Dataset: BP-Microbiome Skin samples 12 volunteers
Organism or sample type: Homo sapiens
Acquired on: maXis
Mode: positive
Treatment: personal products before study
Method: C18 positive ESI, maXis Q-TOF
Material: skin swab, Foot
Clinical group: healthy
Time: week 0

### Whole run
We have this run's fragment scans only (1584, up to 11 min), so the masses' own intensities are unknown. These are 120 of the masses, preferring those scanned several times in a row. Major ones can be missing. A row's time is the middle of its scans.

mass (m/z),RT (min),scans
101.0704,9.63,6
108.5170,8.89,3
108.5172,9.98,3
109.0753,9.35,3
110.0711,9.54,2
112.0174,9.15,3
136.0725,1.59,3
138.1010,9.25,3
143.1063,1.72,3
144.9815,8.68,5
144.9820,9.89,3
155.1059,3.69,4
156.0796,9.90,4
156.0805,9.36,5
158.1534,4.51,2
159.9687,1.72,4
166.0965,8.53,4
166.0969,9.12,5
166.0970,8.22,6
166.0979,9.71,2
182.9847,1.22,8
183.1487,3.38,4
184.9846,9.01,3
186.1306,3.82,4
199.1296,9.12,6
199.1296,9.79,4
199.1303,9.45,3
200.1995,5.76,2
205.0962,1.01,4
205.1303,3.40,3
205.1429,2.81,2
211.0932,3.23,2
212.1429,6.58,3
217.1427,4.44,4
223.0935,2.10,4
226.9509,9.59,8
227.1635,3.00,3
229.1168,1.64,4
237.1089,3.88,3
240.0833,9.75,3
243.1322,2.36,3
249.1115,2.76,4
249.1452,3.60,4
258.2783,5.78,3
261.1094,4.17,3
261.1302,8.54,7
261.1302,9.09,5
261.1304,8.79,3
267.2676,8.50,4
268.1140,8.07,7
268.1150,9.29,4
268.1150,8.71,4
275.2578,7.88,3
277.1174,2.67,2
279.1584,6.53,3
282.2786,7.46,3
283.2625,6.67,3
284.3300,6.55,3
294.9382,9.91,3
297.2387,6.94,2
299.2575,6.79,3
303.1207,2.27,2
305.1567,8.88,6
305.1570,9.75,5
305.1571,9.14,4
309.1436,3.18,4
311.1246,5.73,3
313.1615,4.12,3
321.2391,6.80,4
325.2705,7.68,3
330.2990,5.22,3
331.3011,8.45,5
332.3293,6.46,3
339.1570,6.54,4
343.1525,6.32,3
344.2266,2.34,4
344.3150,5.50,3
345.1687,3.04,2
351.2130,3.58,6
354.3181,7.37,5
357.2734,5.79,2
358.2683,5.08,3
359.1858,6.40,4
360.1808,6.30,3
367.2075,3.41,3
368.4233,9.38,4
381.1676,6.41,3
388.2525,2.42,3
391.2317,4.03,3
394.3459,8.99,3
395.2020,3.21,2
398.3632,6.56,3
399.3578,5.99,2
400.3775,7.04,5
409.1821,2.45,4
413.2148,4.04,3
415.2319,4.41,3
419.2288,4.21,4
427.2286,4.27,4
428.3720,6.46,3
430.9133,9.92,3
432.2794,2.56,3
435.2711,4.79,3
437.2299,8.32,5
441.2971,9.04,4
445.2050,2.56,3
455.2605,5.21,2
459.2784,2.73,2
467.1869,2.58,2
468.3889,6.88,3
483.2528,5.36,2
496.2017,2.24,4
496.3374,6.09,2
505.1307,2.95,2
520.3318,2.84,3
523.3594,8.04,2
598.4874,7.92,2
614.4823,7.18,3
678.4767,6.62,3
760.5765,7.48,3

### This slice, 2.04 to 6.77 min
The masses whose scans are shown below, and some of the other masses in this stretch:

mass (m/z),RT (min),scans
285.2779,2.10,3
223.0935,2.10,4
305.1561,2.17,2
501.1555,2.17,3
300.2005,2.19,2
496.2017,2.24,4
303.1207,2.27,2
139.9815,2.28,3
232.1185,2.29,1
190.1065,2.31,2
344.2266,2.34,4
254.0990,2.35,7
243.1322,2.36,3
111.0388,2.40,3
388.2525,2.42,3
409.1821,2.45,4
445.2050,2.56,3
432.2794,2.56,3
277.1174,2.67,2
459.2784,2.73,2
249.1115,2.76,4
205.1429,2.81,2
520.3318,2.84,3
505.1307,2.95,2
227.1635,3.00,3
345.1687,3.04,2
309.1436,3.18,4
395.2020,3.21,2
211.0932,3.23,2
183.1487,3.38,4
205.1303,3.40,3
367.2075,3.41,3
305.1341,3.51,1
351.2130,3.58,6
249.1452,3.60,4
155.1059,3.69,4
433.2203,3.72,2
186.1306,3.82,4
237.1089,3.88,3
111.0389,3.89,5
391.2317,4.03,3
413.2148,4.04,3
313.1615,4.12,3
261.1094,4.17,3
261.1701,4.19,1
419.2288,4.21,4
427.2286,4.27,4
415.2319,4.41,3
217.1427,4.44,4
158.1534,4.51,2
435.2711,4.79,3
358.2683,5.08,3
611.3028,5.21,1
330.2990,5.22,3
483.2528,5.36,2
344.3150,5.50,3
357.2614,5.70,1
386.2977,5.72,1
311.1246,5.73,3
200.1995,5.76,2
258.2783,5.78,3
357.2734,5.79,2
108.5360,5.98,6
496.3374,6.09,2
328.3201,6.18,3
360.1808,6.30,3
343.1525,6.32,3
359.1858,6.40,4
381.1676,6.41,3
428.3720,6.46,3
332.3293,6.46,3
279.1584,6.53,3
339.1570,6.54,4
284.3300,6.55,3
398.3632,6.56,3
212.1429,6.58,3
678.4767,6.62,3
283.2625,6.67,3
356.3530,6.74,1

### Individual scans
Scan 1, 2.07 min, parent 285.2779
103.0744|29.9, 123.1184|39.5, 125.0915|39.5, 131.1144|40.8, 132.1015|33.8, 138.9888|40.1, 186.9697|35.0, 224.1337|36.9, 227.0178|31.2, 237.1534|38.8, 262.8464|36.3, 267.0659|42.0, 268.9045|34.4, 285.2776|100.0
Tentative composition C18H37O2+. A better scan would help confirm this. Much of the strong signal is not assigned to this ion.

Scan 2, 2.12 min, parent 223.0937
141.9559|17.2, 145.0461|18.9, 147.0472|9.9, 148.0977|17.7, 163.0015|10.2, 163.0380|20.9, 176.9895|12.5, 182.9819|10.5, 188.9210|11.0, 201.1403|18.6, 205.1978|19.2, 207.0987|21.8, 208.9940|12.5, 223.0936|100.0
Tentative composition C10H16NaO4+. This ion alone may not settle the call.

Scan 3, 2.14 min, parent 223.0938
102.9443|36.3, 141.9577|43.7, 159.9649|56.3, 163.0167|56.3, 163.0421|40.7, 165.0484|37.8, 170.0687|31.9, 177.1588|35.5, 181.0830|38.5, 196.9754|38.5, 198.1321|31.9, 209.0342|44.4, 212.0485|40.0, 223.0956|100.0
Tentative composition C10H16NaO4+. This ion alone may not settle the call. Much of the strong signal is not assigned to this ion.

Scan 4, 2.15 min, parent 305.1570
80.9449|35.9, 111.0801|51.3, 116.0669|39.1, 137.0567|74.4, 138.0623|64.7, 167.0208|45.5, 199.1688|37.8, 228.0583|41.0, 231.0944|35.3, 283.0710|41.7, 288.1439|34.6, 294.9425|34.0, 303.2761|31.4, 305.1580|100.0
Tentative composition C12H26NaO7+. This ion alone may not settle the call. Much of the strong signal is not assigned to this ion.

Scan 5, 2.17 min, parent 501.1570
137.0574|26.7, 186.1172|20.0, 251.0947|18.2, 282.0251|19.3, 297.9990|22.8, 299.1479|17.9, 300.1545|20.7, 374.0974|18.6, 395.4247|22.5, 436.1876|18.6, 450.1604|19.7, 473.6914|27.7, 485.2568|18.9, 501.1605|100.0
Tentative composition C20H30NaO13+. This ion alone may not settle the call. Much of the strong signal is not assigned to this ion.

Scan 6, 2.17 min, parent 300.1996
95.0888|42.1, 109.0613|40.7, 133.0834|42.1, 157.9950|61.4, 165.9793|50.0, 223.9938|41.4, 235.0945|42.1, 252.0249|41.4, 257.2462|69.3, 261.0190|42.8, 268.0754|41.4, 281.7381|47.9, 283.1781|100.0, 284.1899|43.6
Tentative composition C12H30NO7+. A better scan would help confirm this. Much of the strong signal is not assigned to this ion.

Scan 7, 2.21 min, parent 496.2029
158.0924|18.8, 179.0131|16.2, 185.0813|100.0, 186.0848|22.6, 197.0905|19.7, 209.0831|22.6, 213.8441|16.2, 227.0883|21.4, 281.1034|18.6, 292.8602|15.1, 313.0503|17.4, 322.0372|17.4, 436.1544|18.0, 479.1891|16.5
The ion is C20H34NO13+. A better scan would help confirm this.
Annotated peaks:
185.0813 C9H13O4+
322.0372 C10H12NO11+ (loss of C10H22O2)

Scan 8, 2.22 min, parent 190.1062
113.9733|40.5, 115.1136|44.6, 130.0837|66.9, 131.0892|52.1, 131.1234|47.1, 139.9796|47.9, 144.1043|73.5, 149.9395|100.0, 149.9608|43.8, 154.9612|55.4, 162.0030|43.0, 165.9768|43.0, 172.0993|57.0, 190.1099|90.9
Precursor loses C2H4O2 to 130.0837.

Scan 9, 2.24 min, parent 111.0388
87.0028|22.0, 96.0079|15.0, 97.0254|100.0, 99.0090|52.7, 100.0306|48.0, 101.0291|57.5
No confident match or formula.

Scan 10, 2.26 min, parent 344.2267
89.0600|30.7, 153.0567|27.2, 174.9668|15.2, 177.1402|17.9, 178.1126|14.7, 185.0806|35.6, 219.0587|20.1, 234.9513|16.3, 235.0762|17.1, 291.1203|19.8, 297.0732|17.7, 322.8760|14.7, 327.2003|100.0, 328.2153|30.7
The ion is C14H34NO8+. A better scan would help confirm this. Much of the strong signal is not assigned to this ion.

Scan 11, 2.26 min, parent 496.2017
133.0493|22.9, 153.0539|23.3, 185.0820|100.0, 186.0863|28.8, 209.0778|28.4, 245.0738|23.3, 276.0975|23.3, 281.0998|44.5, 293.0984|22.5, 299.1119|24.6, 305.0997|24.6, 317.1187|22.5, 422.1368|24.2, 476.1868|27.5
Tentative composition C20H34NO13+.

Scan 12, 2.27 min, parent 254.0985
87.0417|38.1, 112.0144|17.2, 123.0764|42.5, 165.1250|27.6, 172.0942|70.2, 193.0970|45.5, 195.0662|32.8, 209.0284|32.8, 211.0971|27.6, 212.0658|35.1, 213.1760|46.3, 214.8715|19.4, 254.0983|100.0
Tentative composition C10H17NNaO5+. This ion alone may not settle the call.

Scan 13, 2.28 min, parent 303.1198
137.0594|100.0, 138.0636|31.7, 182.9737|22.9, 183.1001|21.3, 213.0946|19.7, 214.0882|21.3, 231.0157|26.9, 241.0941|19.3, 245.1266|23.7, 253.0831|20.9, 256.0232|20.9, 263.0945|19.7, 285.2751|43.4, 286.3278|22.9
Tentative composition C17H19O5+. A better scan would help confirm this. Much of the strong signal is not assigned to this ion.

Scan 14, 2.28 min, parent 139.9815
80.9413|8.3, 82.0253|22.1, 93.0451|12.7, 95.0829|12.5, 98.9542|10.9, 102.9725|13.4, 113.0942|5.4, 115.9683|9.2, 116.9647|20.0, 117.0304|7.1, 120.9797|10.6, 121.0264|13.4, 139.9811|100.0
Reads as inorganic or metal-containing ion. A better scan would help confirm this.

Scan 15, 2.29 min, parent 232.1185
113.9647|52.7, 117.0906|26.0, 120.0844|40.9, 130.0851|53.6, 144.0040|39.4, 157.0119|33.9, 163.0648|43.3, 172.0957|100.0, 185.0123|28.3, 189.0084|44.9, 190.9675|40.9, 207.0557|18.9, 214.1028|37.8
Tentative composition C10H18NO5+. Much of the strong signal is not assigned to this ion.

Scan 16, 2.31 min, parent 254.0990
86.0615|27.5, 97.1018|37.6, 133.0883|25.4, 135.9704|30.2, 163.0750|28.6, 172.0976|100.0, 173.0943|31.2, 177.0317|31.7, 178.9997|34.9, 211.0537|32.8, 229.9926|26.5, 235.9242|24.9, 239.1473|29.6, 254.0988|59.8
Tentative composition C10H17NNaO5+. This ion alone may not settle the call.

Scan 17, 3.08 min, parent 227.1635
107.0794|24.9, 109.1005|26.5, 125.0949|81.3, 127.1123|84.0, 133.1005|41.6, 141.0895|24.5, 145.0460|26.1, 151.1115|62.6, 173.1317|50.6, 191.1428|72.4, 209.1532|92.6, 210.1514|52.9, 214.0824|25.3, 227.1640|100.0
The ion is C13H23O3+.
Annotated peaks:
109.1005 C8H13+ (loss of C5H10O3)
125.0949 C8H13O+ (loss of C5H10O2)
127.1123 C8H15O+ (loss of C5H8O2)
133.1005 C10H13+
141.0895 C8H13O2+ (loss of C5H10O)
151.1115 C10H15O+ (loss of C3H8O2)
173.1317 C13H17+ (loss of 3 H2O)
191.1428 C13H19O+ (loss of 2 H2O)
209.1532 C13H21O2+ (loss of H2O)
227.1640 C13H23O3+ precursor

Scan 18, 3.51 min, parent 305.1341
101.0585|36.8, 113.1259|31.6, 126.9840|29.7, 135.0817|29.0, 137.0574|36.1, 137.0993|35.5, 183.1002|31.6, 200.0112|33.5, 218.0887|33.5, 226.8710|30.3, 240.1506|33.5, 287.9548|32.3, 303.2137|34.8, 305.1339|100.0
Tentative composition C15H22NaO5+. This ion alone may not settle the call. Much of the strong signal is not assigned to this ion.

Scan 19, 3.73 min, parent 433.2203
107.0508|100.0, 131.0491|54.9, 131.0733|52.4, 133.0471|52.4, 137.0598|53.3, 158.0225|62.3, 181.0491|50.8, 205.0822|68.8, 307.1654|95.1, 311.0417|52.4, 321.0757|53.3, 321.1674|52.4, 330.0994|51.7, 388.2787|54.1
Tentative composition C24H33O7+. A better scan would help confirm this. Much of the strong signal is not assigned to this ion.

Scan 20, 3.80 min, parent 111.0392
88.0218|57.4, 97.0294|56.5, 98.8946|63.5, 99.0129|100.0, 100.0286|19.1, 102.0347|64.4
No annotation.

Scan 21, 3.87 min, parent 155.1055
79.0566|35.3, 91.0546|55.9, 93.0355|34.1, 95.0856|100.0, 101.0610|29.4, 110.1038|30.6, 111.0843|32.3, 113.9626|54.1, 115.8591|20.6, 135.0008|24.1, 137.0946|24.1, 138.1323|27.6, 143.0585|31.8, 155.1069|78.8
The ion is C9H15O2+. A better scan would help confirm this. Much of the strong signal is not assigned to this ion.

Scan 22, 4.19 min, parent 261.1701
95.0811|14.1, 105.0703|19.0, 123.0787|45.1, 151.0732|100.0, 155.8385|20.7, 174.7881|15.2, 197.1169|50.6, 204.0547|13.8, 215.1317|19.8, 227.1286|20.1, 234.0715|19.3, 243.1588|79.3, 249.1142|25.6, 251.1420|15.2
Precursor loses H2O to 243.1588.

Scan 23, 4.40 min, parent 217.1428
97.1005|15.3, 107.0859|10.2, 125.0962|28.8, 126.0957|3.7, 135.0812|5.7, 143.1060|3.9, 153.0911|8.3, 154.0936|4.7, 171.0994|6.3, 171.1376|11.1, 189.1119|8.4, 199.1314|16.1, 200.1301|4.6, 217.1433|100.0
The ion is C11H21O4+.
Annotated peaks:
97.1005 C7H13+ (loss of C4H8O4)
107.0859 C8H11+
125.0962 C8H13O+ (loss of C3H8O3)
135.0812 C9H11O+
143.1060 C8H15O2+ (loss of C3H6O2)
153.0911 C9H13O2+
171.1376 C10H19O2+ (loss of CH2O2)
189.1119 C9H17O4+ (loss of C2H4)
199.1314 C11H19O3+ (loss of H2O)
217.1433 C11H21O4+ precursor

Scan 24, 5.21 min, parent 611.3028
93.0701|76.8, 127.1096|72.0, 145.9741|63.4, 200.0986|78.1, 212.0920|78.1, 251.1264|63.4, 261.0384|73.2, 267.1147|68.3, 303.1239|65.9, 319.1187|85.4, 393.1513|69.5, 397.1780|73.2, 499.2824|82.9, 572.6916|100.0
The ion is C29H48NaO12+. This ion alone may not settle the call. Much of the strong signal is not assigned to this ion.

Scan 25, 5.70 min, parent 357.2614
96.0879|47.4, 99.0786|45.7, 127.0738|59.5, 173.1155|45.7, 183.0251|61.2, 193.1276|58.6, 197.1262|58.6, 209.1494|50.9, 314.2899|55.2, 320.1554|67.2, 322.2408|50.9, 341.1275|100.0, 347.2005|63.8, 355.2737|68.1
No annotation.

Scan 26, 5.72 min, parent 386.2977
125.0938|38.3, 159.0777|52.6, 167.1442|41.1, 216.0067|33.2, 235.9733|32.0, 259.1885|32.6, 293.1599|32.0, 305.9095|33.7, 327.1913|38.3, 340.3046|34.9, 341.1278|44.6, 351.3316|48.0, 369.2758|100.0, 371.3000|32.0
Tentative composition C20H40N3O4+. A better scan would help confirm this. Much of the strong signal is not assigned to this ion.

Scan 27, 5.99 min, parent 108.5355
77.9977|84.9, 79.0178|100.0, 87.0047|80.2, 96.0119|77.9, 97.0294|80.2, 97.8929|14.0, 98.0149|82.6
No confident match or formula.

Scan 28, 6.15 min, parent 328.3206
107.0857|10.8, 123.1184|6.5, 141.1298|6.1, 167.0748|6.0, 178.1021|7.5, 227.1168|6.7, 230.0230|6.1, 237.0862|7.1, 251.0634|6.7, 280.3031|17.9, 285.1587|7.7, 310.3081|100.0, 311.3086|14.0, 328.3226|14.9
The ion is C20H42NO2+.
Annotated peaks:
107.0857 C8H11+
310.3081 C20H40NO+ (loss of H2O)
328.3226 C20H42NO2+ precursor

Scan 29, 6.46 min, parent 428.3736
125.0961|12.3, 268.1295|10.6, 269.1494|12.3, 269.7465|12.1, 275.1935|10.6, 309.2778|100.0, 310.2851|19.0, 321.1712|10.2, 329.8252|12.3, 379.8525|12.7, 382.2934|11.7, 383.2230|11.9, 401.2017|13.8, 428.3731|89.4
The ion is C25H50NO4+.
Annotated peaks:
125.0961 C8H13O+
309.2778 C20H37O2+ (loss of C5H13NO2)
428.3731 C25H50NO4+ precursor

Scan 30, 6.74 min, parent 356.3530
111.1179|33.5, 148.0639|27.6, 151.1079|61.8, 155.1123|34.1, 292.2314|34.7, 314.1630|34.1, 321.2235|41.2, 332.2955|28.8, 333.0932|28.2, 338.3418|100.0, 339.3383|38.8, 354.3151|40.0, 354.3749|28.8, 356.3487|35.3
Tentative composition C22H46NO2+. Much of the strong signal is not assigned to this ion.

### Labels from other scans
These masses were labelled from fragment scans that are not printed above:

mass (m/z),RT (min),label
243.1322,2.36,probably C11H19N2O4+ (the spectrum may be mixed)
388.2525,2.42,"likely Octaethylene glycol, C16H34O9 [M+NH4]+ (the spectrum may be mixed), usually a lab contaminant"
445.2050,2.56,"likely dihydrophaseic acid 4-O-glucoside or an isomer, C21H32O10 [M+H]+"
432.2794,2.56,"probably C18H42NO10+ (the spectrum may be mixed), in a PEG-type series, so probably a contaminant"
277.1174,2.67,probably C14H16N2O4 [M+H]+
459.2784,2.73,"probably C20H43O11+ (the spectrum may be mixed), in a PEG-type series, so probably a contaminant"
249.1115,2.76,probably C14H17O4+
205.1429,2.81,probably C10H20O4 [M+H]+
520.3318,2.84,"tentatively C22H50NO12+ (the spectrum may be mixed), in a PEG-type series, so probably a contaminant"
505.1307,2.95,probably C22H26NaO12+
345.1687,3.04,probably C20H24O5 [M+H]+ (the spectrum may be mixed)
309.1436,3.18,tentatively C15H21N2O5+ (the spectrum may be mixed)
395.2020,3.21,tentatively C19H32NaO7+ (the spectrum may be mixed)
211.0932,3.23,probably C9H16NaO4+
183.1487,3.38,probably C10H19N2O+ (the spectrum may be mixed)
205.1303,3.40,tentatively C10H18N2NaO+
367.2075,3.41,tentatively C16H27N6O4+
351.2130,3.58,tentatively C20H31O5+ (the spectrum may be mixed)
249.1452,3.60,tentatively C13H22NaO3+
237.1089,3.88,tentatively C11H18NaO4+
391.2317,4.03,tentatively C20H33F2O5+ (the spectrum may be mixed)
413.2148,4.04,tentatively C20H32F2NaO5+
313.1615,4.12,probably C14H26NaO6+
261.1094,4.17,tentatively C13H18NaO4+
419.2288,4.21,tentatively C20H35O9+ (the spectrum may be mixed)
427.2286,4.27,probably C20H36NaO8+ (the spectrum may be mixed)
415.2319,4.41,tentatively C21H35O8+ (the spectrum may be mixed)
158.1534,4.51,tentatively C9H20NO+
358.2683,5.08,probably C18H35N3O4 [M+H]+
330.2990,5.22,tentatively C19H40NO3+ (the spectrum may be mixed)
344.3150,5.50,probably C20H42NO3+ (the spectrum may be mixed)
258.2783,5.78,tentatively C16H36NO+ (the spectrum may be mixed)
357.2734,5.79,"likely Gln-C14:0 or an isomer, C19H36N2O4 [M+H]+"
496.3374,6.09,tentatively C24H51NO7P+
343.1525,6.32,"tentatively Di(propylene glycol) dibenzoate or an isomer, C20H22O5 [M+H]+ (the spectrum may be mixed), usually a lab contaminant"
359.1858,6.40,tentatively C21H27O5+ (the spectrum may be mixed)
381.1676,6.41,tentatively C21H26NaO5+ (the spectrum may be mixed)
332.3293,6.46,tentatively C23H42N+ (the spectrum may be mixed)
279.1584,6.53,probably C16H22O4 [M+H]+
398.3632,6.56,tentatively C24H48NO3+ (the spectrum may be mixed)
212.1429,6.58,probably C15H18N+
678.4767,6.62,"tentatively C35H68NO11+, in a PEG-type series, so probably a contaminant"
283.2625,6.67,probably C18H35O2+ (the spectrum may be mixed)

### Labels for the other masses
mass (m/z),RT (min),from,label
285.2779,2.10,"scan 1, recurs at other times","tentatively C18H37O2+ (the spectrum may be mixed) (perhaps background, or a peak's tail)"
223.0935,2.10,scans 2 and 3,tentatively C10H16NaO4+
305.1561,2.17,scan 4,tentatively C12H26NaO7+ (the spectrum may be mixed)
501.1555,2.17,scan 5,tentatively C20H30NaO13+ (the spectrum may be mixed)
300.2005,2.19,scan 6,"tentatively C12H30NO7+ (the spectrum may be mixed), in a PEG-type series, so probably a contaminant"
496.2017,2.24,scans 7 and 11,probably C20H34NO13+
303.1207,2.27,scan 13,tentatively C17H19O5+ (the spectrum may be mixed)
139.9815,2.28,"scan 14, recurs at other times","probably an inorganic or metal-containing ion (perhaps background, or a peak's tail)"
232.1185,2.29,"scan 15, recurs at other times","tentatively C10H18NO5+ (the spectrum may be mixed) (perhaps background, or a peak's tail)"
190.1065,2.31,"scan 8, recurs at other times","unlabelled (perhaps background, or a peak's tail)"
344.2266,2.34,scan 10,"probably C14H34NO8+ (the spectrum may be mixed), in a PEG-type series, so probably a contaminant"
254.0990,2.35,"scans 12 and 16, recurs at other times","tentatively C10H17NNaO5+ (perhaps background, or a peak's tail)"
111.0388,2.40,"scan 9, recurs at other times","unlabelled (perhaps background, or a peak's tail)"
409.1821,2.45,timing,"probably [M+K]+ of the molecule that gives 388.2525 (likely Octaethylene glycol), usually a lab contaminant"
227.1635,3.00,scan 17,C13H23O3+
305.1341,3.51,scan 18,tentatively C15H22NaO5+ (the spectrum may be mixed)
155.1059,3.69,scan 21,probably C9H15O2+ (the spectrum may be mixed)
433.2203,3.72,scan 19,tentatively C24H33O7+ (the spectrum may be mixed)
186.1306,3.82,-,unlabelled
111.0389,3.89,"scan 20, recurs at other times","unlabelled (perhaps background, or a peak's tail)"
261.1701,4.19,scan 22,unlabelled
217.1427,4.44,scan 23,C11H21O4+
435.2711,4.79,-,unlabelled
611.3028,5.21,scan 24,probably C29H48NaO12+ (the spectrum may be mixed)
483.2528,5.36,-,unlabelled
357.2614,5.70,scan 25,unlabelled
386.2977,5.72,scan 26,tentatively C20H40N3O4+ (the spectrum may be mixed)
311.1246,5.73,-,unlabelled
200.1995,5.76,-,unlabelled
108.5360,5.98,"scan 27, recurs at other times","unlabelled (perhaps background, or a peak's tail)"
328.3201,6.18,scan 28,C20H42NO2+
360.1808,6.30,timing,"probably [M+NH4]+ of the molecule that gives 343.1525 (tentatively Di(propylene glycol) dibenzoate or an isomer), usually a lab contaminant"
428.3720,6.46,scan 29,C25H50NO4+
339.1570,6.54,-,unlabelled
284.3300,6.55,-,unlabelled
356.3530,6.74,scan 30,tentatively C22H46NO2+ (the spectrum may be mixed)

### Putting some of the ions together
- At 2.42 min, 2 masses probably come from one molecule, likely Octaethylene glycol (C16H34O9), usually a lab contaminant: 388.2525 [M+NH4]+ and 409.1821 [M+K]+.
- At 6.32 min, 2 masses probably come from one molecule, tentatively Di(propylene glycol) dibenzoate or an isomer (C20H22O5), usually a lab contaminant: 343.1525 [M+H]+ and 360.1808 [M+NH4]+.